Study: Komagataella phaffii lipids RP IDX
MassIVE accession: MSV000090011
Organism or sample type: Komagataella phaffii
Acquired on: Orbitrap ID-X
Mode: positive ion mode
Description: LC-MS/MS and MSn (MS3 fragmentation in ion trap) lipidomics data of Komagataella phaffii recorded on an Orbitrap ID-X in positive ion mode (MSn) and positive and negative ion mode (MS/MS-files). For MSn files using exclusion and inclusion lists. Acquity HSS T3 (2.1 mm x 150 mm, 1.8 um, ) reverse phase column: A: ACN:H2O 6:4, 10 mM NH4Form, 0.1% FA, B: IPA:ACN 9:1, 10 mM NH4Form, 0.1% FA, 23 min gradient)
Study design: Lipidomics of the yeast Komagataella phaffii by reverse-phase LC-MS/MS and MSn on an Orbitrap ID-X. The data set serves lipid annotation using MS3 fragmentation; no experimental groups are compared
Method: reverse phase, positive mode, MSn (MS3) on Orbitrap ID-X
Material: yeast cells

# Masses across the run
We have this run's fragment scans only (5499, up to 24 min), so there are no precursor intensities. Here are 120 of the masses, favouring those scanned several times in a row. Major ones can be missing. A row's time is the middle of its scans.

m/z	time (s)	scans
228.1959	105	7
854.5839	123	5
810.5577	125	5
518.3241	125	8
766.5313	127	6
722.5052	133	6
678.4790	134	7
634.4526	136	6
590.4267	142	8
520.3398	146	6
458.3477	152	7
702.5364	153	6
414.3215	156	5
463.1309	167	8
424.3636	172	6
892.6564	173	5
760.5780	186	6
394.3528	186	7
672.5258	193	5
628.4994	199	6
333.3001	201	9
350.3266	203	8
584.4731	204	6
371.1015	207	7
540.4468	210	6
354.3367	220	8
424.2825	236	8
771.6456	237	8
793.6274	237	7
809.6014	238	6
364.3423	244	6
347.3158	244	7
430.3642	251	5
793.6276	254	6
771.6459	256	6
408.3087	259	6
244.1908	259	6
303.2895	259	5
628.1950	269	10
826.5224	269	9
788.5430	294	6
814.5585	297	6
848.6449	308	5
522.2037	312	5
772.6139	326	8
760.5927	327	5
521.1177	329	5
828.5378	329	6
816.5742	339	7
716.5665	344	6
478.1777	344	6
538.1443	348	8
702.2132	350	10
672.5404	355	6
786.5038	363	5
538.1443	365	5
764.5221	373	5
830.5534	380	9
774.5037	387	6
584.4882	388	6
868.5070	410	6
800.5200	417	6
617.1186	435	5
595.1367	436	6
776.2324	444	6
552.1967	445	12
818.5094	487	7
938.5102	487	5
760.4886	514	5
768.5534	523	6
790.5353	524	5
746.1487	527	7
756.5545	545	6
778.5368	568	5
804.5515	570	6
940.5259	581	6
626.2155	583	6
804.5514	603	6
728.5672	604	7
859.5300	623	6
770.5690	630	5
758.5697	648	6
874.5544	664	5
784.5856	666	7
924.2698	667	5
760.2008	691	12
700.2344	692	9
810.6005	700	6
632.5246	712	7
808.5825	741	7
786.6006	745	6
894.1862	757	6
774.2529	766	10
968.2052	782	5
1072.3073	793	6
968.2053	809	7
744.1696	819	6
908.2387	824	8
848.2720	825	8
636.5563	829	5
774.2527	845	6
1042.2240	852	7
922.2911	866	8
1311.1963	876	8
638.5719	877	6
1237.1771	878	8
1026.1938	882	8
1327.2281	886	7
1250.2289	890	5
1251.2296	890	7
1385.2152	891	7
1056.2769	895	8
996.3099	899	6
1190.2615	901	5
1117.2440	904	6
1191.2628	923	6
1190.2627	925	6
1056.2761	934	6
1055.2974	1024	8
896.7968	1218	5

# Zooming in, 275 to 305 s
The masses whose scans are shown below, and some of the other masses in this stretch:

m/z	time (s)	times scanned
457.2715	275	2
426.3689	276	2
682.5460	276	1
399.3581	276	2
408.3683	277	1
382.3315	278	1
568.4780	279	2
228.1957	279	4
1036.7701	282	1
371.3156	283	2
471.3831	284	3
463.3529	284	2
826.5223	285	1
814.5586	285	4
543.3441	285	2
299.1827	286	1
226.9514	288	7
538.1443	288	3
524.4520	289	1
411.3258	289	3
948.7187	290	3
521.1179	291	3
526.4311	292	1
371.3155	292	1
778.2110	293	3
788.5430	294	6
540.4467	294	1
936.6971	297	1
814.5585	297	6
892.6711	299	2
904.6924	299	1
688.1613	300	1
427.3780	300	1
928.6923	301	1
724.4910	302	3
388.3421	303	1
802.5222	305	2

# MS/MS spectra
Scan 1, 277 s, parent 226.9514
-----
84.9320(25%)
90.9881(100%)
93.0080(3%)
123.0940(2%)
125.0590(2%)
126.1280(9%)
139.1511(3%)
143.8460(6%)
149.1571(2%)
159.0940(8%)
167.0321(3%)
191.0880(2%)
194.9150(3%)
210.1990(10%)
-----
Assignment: Likely salt cluster ion. This scan alone may not settle the call.

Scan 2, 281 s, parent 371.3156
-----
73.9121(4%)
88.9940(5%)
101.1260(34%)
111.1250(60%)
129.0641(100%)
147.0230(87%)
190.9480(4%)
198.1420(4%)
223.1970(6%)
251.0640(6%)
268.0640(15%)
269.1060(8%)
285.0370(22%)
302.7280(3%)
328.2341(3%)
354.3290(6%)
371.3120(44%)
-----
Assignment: Best ion formula, uncertain: C22H43O4+. Another ion of the same compound would help confirm this. Some main peaks are unassigned, so the spectrum may be mixed.

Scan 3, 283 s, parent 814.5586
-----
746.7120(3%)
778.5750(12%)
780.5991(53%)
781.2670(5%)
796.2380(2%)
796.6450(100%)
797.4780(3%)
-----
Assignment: Best ion formula, uncertain: C44H81NO10P+. Some main peaks are unassigned, so the spectrum may be mixed.

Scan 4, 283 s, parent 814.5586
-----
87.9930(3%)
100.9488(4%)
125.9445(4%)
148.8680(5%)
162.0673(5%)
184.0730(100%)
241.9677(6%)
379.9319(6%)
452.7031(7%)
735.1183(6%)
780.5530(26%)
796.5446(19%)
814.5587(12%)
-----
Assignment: Best ion formula, uncertain: C44H81NO10P+. Likely class: Glycerophospholipids.
Assigned peaks: m/z 184.0730 C5H15NO4P+; m/z 814.5587 C44H81NO10P+ (precursor)

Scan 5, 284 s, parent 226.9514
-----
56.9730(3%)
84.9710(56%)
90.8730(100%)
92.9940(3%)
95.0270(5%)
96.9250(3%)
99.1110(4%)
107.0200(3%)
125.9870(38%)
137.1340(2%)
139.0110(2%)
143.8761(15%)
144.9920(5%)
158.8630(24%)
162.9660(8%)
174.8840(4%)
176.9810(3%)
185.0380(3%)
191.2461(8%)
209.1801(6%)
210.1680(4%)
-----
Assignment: Likely salt cluster ion.

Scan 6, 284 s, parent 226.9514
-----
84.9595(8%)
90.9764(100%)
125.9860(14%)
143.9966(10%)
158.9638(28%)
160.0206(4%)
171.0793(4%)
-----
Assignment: Likely salt cluster ion.

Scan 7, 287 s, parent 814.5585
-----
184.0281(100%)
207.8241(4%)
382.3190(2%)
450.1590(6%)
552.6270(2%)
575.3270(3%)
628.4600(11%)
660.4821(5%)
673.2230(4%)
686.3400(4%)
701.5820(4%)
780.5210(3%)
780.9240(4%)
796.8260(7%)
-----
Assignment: Best ion formula, uncertain: C44H81NO10P+. This scan alone may not settle the call.
Assigned peaks: m/z 184.0281 C8H9O3P+•; m/z 660.4821 C39H66NO7+

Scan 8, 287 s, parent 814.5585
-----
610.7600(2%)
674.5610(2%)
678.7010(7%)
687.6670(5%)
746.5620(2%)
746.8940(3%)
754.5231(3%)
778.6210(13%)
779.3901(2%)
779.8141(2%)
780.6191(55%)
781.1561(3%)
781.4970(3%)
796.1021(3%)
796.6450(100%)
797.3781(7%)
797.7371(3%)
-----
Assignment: Best ion formula, uncertain: C44H81NO10P+. This scan alone may not settle the call. Some main peaks are unassigned, so the spectrum may be mixed.

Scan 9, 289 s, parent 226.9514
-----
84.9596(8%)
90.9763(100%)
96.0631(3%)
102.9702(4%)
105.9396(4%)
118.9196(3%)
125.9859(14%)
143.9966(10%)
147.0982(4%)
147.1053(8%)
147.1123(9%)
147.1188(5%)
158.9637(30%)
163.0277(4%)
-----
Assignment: Likely salt cluster ion.

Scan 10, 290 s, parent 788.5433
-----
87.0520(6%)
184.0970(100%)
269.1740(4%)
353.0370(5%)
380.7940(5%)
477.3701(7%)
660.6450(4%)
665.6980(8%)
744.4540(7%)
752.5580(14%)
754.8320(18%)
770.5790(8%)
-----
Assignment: Ion formula C42H79NO10P+; adduct and structure open. Likely class: Glycerophospholipids.
Assigned peaks: m/z 184.0970 C9H14NO3+; m/z 269.1740 C15H25O4+; m/z 477.3701 C26H54O5P+

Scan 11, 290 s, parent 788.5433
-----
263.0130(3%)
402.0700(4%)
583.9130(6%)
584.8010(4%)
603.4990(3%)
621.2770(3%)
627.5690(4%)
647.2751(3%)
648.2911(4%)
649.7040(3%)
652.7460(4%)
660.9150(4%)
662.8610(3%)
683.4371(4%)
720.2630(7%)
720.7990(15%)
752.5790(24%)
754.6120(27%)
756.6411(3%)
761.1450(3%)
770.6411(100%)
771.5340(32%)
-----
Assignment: Ion formula C42H79NO10P+; adduct and structure open. This scan alone may not settle the call. Some main peaks are unassigned, so the spectrum may be mixed.

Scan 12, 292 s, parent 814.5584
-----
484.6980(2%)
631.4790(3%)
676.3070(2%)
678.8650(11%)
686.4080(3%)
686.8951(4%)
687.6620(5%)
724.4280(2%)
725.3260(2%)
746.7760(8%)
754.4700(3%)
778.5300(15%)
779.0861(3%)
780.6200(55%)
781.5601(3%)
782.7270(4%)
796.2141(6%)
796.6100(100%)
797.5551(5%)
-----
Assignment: Best ion formula, uncertain: C44H81NO10P+. This scan alone may not settle the call. Some main peaks are unassigned, so the spectrum may be mixed.

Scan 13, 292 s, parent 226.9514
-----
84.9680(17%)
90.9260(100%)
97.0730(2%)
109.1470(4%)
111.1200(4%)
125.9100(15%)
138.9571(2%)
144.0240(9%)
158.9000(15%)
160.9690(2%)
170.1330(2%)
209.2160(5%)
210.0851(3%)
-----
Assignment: Likely salt cluster ion.

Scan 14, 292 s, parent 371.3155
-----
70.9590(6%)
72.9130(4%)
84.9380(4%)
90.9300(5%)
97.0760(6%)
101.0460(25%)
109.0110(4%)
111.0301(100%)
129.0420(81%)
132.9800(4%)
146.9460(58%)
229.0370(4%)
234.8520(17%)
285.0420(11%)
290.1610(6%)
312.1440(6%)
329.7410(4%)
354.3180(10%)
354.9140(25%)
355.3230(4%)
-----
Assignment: Best ion formula, uncertain: C22H43O4+. Another ion of the same compound would help confirm this. Some main peaks are unassigned, so the spectrum may be mixed.

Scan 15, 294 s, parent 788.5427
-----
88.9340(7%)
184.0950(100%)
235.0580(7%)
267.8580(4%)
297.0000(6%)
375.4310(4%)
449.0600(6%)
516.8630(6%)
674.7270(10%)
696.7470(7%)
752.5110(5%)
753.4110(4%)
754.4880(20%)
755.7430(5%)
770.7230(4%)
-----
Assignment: Best ion formula, uncertain: C42H79NO10P+. This scan alone may not settle the call.

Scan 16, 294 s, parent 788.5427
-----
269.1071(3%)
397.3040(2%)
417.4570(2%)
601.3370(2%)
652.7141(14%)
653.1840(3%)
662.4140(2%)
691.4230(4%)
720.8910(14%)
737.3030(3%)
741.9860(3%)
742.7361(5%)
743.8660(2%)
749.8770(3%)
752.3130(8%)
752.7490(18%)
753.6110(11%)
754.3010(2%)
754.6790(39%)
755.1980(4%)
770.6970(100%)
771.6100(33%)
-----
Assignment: Best ion formula, uncertain: C42H79NO10P+. This scan alone may not settle the call. Some main peaks are unassigned, so the spectrum may be mixed.

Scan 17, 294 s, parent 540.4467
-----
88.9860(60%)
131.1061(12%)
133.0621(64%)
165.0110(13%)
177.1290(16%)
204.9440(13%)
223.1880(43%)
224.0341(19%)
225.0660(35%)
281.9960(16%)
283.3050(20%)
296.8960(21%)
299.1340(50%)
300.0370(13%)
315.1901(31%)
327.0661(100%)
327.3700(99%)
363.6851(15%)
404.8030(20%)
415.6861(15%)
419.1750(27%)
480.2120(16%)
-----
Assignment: Fragments with one fitting formula: 131.1061 C7H15O2+. No formula scored well. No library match.

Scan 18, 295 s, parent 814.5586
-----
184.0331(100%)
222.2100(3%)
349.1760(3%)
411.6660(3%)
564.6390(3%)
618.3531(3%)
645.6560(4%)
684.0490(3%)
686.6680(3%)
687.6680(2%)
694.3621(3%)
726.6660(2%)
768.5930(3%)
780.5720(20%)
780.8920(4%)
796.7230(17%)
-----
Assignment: Best ion formula, uncertain: C44H81NO10P+. This scan alone may not settle the call.

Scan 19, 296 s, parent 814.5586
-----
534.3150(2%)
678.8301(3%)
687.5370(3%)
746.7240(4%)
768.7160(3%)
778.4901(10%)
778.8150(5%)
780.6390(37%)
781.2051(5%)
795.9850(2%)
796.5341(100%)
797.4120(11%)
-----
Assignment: Best ion formula, uncertain: C44H81NO10P+. This scan alone may not settle the call. Some main peaks are unassigned, so the spectrum may be mixed.

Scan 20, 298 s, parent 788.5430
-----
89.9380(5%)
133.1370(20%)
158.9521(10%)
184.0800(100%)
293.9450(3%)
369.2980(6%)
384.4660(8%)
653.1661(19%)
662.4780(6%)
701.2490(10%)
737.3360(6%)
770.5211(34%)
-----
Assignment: Best ion formula, uncertain: C42H79NO10P+. This scan alone may not settle the call.

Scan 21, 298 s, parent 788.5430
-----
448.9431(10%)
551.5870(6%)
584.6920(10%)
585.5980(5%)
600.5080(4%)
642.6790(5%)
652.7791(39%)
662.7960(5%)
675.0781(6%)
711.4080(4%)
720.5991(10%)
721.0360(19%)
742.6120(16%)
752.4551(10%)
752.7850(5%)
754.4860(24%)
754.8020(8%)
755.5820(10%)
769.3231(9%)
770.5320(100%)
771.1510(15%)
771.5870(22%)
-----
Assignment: Best ion formula, uncertain: C42H79NO10P+. Some main peaks are unassigned, so the spectrum may be mixed.

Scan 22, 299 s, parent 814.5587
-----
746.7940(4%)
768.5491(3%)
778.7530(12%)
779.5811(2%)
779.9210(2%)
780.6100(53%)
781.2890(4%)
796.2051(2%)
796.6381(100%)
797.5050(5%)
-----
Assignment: Best ion formula, uncertain: C44H81NO10P+. This scan alone may not settle the call. Some main peaks are unassigned, so the spectrum may be mixed.

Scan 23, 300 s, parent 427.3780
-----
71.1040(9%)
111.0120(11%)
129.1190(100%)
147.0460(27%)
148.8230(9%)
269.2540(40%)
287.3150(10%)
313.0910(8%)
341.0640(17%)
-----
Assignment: Ion formula C26H51O4+; adduct and structure open. This scan alone may not settle the call.

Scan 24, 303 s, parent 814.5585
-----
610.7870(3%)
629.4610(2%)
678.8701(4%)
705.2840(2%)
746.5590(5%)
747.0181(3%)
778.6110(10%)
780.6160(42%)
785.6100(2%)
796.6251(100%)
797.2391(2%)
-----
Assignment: Best ion formula, uncertain: C44H81NO10P+. This scan alone may not settle the call. Some main peaks are unassigned, so the spectrum may be mixed.

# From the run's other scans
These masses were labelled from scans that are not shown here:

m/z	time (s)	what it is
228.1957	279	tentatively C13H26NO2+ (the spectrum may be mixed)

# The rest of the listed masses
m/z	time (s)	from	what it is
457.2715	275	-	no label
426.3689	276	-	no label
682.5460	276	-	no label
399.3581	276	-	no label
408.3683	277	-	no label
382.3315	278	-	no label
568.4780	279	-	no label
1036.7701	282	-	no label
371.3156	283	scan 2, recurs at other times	tentatively C22H43O4+ (the spectrum may be mixed) (perhaps background, or a peak's tail)
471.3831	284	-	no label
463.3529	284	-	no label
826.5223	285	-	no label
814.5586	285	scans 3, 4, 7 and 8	tentatively C44H81NO10P+ (the spectrum may be mixed)
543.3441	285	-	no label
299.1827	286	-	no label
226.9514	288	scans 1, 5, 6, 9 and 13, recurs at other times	probably a salt cluster ion (perhaps background, or a peak's tail)
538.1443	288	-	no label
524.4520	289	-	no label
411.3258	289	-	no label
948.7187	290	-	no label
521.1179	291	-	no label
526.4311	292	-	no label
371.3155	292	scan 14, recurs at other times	tentatively C22H43O4+ (the spectrum may be mixed) (perhaps background, or a peak's tail)
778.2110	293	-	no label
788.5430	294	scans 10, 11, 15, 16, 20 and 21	C42H79NO10P+
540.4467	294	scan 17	no label
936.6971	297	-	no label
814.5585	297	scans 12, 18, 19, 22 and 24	tentatively C44H81NO10P+ (the spectrum may be mixed)
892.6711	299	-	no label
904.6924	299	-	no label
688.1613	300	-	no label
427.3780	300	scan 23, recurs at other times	probably C26H51O4+ (perhaps background, or a peak's tail)
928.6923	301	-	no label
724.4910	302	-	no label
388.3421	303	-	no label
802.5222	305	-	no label